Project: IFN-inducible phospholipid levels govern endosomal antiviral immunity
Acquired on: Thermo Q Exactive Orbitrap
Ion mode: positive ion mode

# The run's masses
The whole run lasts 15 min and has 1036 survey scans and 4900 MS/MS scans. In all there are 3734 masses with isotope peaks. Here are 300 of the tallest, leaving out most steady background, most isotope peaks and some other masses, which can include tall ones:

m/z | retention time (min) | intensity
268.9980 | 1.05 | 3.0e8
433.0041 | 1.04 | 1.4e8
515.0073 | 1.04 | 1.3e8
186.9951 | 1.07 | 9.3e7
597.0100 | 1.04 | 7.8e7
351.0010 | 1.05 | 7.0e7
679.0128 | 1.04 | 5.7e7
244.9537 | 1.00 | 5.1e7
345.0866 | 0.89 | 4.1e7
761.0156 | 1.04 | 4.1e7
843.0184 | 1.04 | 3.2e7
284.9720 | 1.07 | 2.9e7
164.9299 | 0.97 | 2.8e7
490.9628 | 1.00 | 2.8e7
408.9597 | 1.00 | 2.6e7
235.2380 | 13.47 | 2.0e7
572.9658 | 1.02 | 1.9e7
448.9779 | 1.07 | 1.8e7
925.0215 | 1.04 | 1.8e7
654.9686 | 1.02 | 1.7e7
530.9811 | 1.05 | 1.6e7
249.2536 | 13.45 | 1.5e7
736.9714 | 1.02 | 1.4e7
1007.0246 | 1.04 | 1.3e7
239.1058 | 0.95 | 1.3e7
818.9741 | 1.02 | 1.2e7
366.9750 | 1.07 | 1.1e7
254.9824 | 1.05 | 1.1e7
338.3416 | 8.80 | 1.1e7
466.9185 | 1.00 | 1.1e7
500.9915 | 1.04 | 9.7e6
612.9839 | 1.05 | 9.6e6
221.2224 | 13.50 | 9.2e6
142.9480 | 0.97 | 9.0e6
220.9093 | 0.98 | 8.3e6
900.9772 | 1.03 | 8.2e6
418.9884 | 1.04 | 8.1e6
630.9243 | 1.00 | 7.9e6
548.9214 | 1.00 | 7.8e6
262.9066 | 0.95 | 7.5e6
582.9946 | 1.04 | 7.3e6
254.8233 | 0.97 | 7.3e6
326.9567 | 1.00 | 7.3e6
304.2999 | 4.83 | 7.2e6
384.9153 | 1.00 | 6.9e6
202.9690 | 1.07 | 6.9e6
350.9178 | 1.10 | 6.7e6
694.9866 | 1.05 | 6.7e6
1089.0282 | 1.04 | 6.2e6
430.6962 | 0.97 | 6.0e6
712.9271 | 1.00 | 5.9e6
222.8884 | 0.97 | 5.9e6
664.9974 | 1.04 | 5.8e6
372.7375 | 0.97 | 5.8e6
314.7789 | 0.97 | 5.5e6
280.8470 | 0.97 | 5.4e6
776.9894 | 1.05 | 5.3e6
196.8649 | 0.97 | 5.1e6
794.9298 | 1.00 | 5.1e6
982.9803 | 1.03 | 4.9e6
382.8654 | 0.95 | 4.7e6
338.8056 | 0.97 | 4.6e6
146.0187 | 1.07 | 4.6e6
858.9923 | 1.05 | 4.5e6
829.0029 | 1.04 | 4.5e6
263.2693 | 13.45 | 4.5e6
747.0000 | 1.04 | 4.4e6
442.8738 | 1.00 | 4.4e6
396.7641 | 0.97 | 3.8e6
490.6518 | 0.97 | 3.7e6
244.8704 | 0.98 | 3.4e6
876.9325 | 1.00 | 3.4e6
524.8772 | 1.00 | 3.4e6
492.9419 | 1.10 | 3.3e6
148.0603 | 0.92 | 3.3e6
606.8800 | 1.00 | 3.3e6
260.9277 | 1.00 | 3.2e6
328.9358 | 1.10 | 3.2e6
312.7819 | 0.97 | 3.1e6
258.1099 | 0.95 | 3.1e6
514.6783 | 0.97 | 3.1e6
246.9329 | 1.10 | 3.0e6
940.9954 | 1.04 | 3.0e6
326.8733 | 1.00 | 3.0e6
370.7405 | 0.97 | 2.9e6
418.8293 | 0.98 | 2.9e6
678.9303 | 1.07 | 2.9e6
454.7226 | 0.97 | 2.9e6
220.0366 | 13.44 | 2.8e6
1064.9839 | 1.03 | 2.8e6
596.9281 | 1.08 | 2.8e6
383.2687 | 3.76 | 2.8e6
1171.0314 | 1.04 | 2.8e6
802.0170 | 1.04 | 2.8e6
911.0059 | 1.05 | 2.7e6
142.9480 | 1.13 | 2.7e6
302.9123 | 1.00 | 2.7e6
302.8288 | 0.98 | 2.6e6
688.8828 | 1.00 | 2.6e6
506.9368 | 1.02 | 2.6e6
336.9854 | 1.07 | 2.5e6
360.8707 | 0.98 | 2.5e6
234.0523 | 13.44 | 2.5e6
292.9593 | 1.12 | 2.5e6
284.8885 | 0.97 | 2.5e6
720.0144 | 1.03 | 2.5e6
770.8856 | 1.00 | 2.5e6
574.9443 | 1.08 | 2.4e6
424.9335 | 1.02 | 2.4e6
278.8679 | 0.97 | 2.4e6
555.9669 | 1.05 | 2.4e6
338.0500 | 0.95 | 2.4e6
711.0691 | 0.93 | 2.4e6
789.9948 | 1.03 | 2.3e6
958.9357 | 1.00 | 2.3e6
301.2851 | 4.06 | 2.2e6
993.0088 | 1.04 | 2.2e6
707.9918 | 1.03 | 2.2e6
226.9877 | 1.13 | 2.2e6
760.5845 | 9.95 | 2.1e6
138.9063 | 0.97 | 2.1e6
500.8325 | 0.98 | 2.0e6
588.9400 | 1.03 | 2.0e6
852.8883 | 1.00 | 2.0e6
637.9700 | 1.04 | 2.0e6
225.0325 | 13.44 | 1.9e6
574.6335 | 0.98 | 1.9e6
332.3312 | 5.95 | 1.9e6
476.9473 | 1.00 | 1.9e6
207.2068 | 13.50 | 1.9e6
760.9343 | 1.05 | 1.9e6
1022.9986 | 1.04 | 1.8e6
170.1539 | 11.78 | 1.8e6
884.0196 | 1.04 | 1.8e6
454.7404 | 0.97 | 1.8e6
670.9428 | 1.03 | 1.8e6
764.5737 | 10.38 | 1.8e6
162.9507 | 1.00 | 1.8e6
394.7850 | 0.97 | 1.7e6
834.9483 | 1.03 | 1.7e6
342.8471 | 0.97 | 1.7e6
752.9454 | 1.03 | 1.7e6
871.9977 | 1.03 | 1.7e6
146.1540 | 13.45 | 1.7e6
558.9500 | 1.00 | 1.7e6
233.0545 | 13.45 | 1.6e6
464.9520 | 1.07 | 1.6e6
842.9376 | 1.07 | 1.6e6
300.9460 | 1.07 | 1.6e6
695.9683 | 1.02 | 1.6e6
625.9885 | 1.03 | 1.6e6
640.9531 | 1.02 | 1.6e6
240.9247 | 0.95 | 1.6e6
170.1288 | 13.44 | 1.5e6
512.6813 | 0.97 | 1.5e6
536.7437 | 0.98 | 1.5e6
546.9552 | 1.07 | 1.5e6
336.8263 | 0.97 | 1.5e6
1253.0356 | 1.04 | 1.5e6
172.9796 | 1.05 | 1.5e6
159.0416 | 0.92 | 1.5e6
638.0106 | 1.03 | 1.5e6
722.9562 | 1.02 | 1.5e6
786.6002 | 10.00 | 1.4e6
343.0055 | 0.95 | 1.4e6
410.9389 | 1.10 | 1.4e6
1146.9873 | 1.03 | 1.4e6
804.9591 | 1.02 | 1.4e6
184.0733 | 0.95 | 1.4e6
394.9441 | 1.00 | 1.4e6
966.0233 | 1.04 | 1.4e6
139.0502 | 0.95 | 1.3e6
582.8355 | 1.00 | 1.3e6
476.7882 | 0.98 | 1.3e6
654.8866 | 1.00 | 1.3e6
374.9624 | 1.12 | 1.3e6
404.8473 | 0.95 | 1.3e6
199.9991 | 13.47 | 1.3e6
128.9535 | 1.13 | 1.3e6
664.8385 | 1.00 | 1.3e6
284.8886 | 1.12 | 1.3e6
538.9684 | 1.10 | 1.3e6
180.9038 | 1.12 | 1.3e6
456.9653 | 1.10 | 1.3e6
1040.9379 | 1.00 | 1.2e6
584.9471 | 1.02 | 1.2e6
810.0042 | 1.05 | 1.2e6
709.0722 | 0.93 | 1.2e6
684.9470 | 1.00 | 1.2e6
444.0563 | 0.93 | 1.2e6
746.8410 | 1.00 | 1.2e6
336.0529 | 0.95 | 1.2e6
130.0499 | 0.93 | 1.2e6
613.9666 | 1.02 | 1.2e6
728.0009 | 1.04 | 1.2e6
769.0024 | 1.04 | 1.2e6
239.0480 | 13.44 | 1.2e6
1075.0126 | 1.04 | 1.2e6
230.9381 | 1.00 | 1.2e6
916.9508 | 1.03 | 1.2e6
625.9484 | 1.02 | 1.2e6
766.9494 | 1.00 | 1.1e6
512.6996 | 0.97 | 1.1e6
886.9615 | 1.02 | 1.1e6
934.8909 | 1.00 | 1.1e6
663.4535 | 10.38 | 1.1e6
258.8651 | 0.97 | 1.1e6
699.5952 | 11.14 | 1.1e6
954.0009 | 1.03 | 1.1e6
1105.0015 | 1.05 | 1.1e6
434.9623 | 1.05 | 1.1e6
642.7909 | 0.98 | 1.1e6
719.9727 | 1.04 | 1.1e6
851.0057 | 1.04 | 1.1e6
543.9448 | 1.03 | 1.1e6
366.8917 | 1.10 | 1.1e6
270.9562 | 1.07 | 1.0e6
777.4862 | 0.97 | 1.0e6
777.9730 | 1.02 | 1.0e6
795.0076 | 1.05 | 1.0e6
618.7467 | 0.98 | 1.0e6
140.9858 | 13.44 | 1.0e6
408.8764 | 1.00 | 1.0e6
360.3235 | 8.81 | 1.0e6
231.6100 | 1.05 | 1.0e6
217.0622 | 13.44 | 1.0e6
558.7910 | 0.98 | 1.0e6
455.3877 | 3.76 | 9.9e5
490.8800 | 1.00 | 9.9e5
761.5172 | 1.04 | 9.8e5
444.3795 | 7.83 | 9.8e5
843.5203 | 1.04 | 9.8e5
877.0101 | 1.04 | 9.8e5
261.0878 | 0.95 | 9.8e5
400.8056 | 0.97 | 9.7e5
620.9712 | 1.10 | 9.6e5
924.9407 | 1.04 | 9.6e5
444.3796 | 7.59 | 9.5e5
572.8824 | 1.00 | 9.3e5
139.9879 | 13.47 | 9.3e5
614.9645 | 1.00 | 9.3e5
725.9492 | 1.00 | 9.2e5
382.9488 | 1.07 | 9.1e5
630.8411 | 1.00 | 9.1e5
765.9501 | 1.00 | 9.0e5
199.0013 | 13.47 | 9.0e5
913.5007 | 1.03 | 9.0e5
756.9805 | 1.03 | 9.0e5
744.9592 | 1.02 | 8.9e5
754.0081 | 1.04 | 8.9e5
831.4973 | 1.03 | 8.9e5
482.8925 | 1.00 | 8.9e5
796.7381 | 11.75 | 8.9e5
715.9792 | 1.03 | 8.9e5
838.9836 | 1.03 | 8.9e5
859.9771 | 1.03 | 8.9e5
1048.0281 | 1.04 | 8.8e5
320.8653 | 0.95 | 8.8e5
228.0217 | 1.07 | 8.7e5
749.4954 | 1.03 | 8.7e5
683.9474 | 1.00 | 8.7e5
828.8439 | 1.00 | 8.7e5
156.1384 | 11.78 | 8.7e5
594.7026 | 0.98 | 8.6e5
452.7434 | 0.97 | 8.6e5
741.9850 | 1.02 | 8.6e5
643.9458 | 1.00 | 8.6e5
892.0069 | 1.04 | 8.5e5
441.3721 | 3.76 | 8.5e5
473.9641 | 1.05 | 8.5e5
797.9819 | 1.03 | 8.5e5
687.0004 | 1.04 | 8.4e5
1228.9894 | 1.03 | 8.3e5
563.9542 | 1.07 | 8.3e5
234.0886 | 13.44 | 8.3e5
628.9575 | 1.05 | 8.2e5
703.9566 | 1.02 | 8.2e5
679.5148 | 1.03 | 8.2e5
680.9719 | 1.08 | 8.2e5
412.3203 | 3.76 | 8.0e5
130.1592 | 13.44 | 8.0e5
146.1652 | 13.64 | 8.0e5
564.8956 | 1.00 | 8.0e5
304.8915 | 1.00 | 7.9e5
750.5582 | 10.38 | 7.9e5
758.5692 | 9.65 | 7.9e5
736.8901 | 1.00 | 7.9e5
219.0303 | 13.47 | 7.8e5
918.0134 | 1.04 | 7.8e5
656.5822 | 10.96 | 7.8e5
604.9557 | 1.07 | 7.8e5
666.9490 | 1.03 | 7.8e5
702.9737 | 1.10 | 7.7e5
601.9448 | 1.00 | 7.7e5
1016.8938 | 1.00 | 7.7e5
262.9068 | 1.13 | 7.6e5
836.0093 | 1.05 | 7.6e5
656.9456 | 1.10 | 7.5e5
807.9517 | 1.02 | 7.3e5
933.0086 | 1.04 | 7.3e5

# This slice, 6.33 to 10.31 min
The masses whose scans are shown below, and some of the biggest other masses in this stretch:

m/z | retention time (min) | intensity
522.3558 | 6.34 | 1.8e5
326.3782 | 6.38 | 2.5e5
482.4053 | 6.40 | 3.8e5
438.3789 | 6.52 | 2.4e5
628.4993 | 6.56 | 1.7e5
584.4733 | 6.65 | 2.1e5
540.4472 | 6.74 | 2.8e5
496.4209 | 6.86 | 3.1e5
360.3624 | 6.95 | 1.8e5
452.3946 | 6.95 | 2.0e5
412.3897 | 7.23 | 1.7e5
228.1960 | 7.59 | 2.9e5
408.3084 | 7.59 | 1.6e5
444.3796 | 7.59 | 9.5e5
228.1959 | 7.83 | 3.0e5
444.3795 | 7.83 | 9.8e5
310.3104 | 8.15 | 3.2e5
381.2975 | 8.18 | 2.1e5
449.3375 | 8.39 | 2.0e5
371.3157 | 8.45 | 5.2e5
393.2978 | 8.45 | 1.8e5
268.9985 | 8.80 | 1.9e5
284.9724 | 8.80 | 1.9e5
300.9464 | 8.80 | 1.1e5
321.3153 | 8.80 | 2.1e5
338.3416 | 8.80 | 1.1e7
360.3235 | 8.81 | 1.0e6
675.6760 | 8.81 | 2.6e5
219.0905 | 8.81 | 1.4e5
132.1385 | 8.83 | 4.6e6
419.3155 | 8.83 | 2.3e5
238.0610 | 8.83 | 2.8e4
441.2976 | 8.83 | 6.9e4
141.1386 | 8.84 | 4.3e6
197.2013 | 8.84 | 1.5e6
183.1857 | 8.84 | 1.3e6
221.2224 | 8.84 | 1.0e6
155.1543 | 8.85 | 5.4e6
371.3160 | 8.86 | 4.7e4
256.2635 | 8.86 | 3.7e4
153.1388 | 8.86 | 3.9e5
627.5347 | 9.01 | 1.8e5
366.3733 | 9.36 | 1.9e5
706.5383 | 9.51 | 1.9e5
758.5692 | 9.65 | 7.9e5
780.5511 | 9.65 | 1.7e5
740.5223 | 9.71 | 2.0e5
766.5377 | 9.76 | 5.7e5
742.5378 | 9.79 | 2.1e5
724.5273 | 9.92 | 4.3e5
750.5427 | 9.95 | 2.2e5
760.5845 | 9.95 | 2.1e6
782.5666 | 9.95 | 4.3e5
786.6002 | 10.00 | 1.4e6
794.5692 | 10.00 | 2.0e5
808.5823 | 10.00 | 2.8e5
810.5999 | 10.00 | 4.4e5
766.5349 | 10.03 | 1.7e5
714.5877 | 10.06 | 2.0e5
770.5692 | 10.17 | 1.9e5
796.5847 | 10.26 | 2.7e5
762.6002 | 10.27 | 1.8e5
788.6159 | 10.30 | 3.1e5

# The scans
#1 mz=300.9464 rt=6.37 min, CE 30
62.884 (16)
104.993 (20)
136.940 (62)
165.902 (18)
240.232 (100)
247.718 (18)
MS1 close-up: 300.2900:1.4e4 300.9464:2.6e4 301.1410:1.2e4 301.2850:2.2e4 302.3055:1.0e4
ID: Reads as salt cluster ion (C4H9O8PNa2K+). The spectrum may be mixed.

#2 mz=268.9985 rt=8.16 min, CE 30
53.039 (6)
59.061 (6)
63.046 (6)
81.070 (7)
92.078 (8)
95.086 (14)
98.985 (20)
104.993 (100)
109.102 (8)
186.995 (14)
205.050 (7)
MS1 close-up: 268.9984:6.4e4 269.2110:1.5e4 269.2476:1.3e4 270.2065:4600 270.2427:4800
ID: Reads as salt cluster ion (C6H9O6Na4+).

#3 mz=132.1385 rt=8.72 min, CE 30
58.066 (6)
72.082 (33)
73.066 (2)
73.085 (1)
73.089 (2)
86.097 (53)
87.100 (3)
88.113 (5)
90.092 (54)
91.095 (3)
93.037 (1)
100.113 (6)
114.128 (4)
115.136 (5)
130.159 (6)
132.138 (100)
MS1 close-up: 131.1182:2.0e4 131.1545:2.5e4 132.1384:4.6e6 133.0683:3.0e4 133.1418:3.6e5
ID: Composition C7H18NO+; not identified further. Likely class: Organonitrogen compounds.
Fragment ions: 58.066 = C3H8N+ (C4H10O lost); 72.082 = C4H10N+ (C3H8O lost); 86.097 = C5H12N+ (C2H6O lost); 88.113 = C5H14N+ (C2H4O lost); 90.092 = C4H12NO+ (C3H6 lost); 100.113 = C6H14N+ (CH4O lost); 114.128 = C7H16N+ (H2O lost); 132.138 = precursor

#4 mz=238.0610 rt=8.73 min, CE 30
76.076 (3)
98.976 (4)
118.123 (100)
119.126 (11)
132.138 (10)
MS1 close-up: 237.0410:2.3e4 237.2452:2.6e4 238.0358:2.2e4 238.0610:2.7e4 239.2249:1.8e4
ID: Not annotated. The spectrum may be mixed.

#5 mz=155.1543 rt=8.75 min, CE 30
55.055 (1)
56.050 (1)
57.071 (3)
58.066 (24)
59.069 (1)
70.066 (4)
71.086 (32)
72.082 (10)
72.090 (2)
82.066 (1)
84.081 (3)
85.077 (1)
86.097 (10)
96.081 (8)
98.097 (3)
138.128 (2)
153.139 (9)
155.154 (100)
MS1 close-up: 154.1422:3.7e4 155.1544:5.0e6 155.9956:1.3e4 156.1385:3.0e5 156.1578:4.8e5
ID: Composition C9H19N2+; not identified further.
Fragment ions: 57.071 = C4H9+ (C5H10N2 lost); 58.066 = C3H8N+ (C6H11N lost); 70.066 = C4H8N+ (C5H11N lost); 71.086 = C5H11+ (C4H8N2 lost); 72.082 = C4H10N+ (C5H9N lost); 84.081 = C5H10N+ (C4H9N lost); 86.097 = C5H12N+ (C4H7N lost); 96.081 = C6H10N+ (C3H9N lost); 98.097 = C6H12N+ (C3H7N lost); 138.128 = C9H16N+ (NH3 lost); 155.154 = precursor

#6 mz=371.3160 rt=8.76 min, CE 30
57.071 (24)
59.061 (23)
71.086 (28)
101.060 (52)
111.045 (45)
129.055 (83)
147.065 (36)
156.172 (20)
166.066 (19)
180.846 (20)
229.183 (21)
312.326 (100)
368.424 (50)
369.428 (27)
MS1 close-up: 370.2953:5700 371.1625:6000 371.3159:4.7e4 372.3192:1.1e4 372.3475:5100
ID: Composition C22H43O4+; not identified further. A better scan would help confirm this. Some main peaks are unassigned, so the spectrum may be mixed.

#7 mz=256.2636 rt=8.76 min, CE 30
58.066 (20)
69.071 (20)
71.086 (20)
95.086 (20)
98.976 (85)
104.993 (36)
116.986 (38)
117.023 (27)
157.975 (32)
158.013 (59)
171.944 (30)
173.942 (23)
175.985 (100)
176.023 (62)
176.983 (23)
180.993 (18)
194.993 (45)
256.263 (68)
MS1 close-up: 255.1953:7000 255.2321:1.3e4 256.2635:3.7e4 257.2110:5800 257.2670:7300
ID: Ion formula probably C16H34NO+. This spectrum alone may not be enough to confirm it. Some main peaks are unassigned, so the spectrum may be mixed.

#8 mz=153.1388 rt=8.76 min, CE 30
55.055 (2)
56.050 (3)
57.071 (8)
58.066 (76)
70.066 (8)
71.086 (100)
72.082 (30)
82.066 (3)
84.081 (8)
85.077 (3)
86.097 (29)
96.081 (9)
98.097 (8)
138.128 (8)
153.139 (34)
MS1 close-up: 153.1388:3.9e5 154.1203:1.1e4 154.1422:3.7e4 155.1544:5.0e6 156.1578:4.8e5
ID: Composition C9H17N2+; not identified further.
Fragment ions: 57.071 = C4H9+ (C5H8N2 lost); 58.066 = C3H8N+ (C6H9N lost); 70.066 = C4H8N+ (C5H9N lost); 71.086 = C5H11+ (C4H6N2 lost); 72.082 = C4H10N+ (C5H7N lost); 84.081 = C5H10N+ (C4H7N lost); 86.097 = C5H12N+ (C4H5N lost); 96.081 = C6H10N+ (C3H7N lost); 98.097 = C6H12N+ (C3H5N lost); 153.139 = precursor

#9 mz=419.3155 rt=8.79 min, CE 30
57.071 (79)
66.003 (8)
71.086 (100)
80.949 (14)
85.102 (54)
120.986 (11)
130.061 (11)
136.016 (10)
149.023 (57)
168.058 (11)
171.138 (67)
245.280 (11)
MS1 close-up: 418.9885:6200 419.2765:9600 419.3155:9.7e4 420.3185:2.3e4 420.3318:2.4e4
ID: C26H43O4+; most likely C26H42O4 as [M+H]+. No structure assigned. Likely class: Benzene and substituted derivatives.
Fragment ions: 57.071 = C4H9+; 71.086 = C5H11+; 85.102 = C6H13+; 149.023 = C8H5O3+; 168.058 = C12H8O+•

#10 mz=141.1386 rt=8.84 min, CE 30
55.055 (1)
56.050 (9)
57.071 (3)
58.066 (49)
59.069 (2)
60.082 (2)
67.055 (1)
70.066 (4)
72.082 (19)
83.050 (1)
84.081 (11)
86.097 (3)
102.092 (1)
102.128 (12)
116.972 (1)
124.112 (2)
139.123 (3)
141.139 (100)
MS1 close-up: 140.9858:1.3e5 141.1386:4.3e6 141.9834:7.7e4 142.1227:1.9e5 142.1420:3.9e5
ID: C8H17N2+; most likely C8H16N2 as [M+H]+. No structure assigned.
Fragment ions: 56.050 = C3H6N+ (C5H11N lost); 57.071 = C4H9+ (C4H8N2 lost); 58.066 = C3H8N+ (C5H9N lost); 60.082 = C3H10N+ (C5H7N lost); 70.066 = C4H8N+ (C4H9N lost); 72.082 = C4H10N+ (C4H7N lost); 84.081 = C5H10N+ (C3H7N lost); 86.097 = C5H12N+ (C3H5N lost); 102.128 = C6H16N+ (C2HN lost); 141.139 = precursor

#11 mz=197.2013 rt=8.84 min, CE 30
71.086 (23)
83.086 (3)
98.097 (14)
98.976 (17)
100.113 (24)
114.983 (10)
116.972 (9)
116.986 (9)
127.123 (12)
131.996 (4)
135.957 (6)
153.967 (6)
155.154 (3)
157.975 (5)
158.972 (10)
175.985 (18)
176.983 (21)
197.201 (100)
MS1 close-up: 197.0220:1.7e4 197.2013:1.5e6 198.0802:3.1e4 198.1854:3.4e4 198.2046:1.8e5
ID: Ion formula probably C12H25N2+. This spectrum alone may not be enough to confirm it.

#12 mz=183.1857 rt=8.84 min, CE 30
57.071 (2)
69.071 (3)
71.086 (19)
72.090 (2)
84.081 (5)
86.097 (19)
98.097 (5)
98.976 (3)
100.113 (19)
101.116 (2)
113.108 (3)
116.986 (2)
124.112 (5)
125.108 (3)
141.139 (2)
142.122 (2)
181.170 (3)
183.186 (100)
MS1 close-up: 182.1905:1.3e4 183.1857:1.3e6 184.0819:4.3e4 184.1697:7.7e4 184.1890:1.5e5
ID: Composition C11H23N2+; not identified further.
Fragment ions: 57.071 = C4H9+ (C7H14N2 lost); 69.071 = C5H9+ (C6H14N2 lost); 71.086 = C5H11+ (C6H12N2 lost); 84.081 = C5H10N+ (C6H13N lost); 86.097 = C5H12N+ (C6H11N lost); 98.097 = C6H12N+ (C5H11N lost); 100.113 = C6H14N+ (C5H9N lost); 113.108 = C6H13N2+ (C5H10 lost); 124.112 = C8H14N+ (C3H9N lost); 125.108 = C7H13N2+ (C4H10 lost); 141.139 = C8H17N2+ (C3H6 lost); 183.186 = precursor

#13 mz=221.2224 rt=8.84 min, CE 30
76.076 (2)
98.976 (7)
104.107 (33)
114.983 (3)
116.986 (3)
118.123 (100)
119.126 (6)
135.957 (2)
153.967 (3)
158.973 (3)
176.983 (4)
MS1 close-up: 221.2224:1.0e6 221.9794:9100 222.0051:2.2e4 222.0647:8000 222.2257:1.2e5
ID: Fragments with one fitting formula: 118.123 C6H16NO+, 104.107 C5H14NO+. Commonly read as 104.107 (choline), though other structures fit.

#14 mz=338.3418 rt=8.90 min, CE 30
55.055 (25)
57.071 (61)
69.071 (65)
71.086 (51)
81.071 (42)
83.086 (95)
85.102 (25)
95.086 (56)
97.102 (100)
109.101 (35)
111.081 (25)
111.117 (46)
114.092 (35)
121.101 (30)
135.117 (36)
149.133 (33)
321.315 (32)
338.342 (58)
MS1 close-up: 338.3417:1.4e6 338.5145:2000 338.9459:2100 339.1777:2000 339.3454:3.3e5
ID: Likely the lipid FA 22:1 amide (C22H43NO, [M+H]+).
Fragment ions: 55.055 = C4H7+; 57.071 = C4H9+; 69.071 = C5H9+; 71.086 = C5H11+; 81.071 = C6H9+; 83.086 = C6H11+; 85.102 = C6H13+; 95.086 = C7H11+; 97.102 = C7H13+; 109.101 = C8H13+; 111.081 = C7H11O+; 111.117 = C8H15+; 114.092 = C6H12NO+; 121.101 = C9H13+; 135.117 = C10H15+; 149.133 = C11H17+; 338.342 = precursor

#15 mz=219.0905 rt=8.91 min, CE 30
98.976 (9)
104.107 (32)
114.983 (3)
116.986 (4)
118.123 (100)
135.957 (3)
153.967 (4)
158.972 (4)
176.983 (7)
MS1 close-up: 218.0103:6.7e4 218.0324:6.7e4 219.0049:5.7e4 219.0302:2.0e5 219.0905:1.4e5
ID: Fragments with one fitting formula: 118.123 C6H16NO+, 104.107 C5H14NO+. Commonly read as 104.107 (choline), though other structures fit. The spectrum may be mixed.

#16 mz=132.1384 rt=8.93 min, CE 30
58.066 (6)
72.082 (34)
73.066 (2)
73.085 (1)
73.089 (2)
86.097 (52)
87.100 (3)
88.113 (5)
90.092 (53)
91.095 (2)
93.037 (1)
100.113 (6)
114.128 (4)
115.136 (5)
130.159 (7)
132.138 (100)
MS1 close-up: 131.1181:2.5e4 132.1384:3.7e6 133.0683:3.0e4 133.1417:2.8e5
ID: Composition C7H18NO+; not identified further. Likely class: Organonitrogen compounds.
Fragment ions: 58.066 = C3H8N+ (C4H10O lost); 72.082 = C4H10N+ (C3H8O lost); 86.097 = C5H12N+ (C2H6O lost); 88.113 = C5H14N+ (C2H4O lost); 90.092 = C4H12NO+ (C3H6 lost); 100.113 = C6H14N+ (CH4O lost); 114.128 = C7H16N+ (H2O lost); 132.138 = precursor

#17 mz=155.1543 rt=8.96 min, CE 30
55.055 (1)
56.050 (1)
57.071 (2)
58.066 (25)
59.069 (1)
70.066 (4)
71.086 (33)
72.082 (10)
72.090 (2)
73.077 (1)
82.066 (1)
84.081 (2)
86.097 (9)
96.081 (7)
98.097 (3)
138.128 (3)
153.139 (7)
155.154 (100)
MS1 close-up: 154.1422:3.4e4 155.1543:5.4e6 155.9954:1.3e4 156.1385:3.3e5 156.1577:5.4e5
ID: Composition C9H19N2+; not identified further.
Fragment ions: 57.071 = C4H9+ (C5H10N2 lost); 58.066 = C3H8N+ (C6H11N lost); 70.066 = C4H8N+ (C5H11N lost); 71.086 = C5H11+ (C4H8N2 lost); 72.082 = C4H10N+ (C5H9N lost); 82.066 = C5H8N+ (C4H11N lost); 84.081 = C5H10N+ (C4H9N lost); 86.097 = C5H12N+ (C4H7N lost); 96.081 = C6H10N+ (C3H9N lost); 98.097 = C6H12N+ (C3H7N lost); 138.128 = C9H16N+ (NH3 lost); 155.154 = precursor

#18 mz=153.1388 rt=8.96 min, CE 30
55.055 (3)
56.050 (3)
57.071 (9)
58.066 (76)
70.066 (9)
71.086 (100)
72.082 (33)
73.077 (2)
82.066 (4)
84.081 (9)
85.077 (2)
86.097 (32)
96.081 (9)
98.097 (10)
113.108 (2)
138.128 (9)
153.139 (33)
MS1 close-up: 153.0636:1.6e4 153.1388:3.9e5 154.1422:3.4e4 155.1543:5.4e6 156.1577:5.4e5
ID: Composition C9H17N2+; not identified further.
Fragment ions: 57.071 = C4H9+ (C5H8N2 lost); 58.066 = C3H8N+ (C6H9N lost); 70.066 = C4H8N+ (C5H9N lost); 71.086 = C5H11+ (C4H6N2 lost); 72.082 = C4H10N+ (C5H7N lost); 84.081 = C5H10N+ (C4H7N lost); 86.097 = C5H12N+ (C4H5N lost); 96.081 = C6H10N+ (C3H7N lost); 98.097 = C6H12N+ (C3H5N lost); 153.139 = precursor

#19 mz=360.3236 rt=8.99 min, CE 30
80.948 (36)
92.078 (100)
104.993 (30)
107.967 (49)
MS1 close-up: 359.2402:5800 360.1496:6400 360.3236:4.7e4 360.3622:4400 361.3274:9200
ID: Appears at about the same time as scan 14, and the two masses fit one molecule, C22H43NO, as [M+H]+ there and [M+Na]+ here. So this ion is probably C22H43NNaO+.

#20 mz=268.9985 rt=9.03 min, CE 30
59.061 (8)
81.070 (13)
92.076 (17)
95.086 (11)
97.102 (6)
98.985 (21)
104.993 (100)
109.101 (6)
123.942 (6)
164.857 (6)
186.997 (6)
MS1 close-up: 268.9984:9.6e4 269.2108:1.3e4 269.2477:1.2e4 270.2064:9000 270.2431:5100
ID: Reads as salt cluster ion (C6H9O6Na4+).

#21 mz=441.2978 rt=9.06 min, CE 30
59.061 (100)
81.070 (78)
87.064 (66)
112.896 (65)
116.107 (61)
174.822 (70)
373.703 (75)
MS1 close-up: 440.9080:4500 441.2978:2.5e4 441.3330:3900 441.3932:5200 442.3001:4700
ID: This mass peaks at the same time as that of scan 9, and together they fit one molecule, C26H42O4, as [M+H]+ there and [M+Na]+ here. So this ion is probably C26H42NaO4+.

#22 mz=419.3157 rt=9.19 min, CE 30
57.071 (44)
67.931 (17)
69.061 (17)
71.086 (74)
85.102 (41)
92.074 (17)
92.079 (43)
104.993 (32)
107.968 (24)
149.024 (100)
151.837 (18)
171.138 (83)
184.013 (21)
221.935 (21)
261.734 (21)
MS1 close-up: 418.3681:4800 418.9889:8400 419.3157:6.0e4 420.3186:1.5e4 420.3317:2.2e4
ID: C26H43O4+; most likely C26H42O4 as [M+H]+. No structure assigned. Likely class: Benzene and substituted derivatives.
Fragment ions: 57.071 = C4H9+; 71.086 = C5H11+; 85.102 = C6H13+; 149.024 = C8H5O3+; 171.138 = C10H19O2+

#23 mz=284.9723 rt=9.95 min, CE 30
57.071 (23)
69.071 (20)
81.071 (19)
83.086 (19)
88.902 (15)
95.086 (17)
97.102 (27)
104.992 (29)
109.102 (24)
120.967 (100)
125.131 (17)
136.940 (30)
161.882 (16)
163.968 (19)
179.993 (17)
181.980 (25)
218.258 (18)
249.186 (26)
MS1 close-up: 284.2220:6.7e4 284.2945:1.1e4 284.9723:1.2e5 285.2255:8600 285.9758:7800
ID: Fragments with one fitting formula: 83.086 C6H11+, 81.071 C6H9+, 69.071 C5H9+.

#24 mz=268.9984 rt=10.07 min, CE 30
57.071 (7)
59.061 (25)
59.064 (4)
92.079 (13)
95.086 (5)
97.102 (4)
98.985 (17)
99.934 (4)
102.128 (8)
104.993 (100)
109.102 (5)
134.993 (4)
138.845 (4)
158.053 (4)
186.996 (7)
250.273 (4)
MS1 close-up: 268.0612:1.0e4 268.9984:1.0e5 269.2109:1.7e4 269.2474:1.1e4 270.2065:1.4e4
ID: Reads as salt cluster ion (C6H9O6Na4+).

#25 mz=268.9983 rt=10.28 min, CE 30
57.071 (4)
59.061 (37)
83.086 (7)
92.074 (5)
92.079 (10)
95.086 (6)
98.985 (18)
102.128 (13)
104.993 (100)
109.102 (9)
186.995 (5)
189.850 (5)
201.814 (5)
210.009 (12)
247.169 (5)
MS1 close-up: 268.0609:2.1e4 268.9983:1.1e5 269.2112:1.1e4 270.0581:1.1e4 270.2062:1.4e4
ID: Reads as salt cluster ion (C6H9O6Na4+).

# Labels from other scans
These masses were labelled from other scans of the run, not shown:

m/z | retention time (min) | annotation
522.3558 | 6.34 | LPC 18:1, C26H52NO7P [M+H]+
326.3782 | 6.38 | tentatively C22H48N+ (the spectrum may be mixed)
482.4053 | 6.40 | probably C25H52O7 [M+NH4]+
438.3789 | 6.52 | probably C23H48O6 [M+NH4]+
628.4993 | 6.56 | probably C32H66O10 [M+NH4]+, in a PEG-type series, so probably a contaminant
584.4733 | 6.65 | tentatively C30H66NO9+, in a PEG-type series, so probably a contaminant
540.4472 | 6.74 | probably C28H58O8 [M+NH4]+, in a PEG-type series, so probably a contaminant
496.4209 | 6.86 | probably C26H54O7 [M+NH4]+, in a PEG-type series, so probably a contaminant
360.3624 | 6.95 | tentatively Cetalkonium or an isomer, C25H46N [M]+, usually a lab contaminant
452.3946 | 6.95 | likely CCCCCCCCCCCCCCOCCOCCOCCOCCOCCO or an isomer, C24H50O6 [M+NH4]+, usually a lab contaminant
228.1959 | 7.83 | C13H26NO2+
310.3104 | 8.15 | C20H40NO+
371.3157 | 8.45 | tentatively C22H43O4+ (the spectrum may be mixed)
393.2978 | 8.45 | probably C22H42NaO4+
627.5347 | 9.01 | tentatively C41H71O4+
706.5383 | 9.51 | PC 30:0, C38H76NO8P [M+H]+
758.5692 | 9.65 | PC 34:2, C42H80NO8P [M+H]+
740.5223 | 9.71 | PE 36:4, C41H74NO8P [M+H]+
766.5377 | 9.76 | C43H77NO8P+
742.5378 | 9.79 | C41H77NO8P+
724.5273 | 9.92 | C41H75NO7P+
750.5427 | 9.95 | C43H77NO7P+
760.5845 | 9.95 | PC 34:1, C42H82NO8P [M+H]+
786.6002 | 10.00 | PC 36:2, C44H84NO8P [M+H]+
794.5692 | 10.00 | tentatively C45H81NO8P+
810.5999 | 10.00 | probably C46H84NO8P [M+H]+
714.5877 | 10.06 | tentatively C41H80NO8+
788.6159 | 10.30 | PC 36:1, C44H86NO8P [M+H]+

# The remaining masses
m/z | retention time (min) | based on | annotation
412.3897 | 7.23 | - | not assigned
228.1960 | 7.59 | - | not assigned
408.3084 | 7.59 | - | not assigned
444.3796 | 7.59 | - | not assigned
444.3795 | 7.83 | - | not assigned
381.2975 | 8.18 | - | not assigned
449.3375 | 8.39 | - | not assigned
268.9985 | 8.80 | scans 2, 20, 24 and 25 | probably a salt cluster ion
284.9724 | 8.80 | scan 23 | not assigned
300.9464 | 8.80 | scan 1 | probably a salt cluster ion
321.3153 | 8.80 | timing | probably [M+H-NH3]+ of the molecule that gives 338.3416 (likely FA 22:1 amide), usually a lab contaminant
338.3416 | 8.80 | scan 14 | likely FA 22:1 amide, C22H43NO [M+H]+, usually a lab contaminant
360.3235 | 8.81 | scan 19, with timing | probably [M+Na]+ of the molecule that gives 338.3416 (likely FA 22:1 amide), usually a lab contaminant
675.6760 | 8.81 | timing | probably [2M+H]+ of the molecule that gives 338.3416 (likely FA 22:1 amide), usually a lab contaminant
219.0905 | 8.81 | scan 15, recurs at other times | not assigned (perhaps background, or a peak's tail)
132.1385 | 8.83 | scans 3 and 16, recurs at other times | C7H18NO+ (perhaps background, or a peak's tail)
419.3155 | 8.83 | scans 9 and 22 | probably C26H42O4 [M+H]+
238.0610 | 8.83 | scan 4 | not assigned
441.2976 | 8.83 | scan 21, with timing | probably [M+Na]+ of the molecule that gives 419.3155 (C26H42O4)
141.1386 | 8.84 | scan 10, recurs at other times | probably C8H16N2 [M+H]+ (perhaps background, or a peak's tail)
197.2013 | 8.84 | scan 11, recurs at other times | tentatively C12H25N2+ (perhaps background, or a peak's tail)
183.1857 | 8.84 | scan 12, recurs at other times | C11H23N2+ (perhaps background, or a peak's tail)
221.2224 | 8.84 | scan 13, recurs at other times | not assigned (perhaps background, or a peak's tail)
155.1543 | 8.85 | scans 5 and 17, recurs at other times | C9H19N2+ (perhaps background, or a peak's tail)
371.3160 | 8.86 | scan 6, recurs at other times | probably C22H43O4+ (the spectrum may be mixed) (perhaps background, or a peak's tail)
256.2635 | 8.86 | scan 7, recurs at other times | tentatively C16H34NO+ (the spectrum may be mixed) (perhaps background, or a peak's tail)
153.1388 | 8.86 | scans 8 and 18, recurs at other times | C9H17N2+ (perhaps background, or a peak's tail)
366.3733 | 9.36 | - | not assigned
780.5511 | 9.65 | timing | probably [M+Na]+ of the molecule that gives 758.5692 (PC 34:2)
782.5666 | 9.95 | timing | probably [M+Na]+ of the molecule that gives 760.5845 (PC 34:1)
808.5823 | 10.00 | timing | probably [M+Na]+ of the molecule that gives 786.6002 (PC 36:2)
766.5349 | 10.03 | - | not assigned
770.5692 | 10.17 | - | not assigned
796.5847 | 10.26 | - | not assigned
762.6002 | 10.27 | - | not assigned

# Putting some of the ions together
- At 8.80 min, 4 masses probably come from one molecule, likely FA 22:1 amide (C22H43NO), usually a lab contaminant: 338.3416 [M+H]+, 360.3235 [M+Na]+, 675.6760 [2M+H]+ and 321.3153 [M+H-NH3]+.
- At 8.83 min, 2 masses probably come from one molecule, C26H42O4: 419.3155 [M+H]+ and 441.2976 [M+Na]+.
- At 9.65 min, 2 masses probably come from one molecule, PC 34:2 (C42H80NO8P): 758.5692 [M+H]+ and 780.5511 [M+Na]+.
- At 9.95 min, 2 masses probably come from one molecule, PC 34:1 (C42H82NO8P): 760.5845 [M+H]+ and 782.5666 [M+Na]+.
- At 10.00 min, 2 masses probably come from one molecule, PC 36:2 (C44H84NO8P): 786.6002 [M+H]+ and 808.5823 [M+Na]+.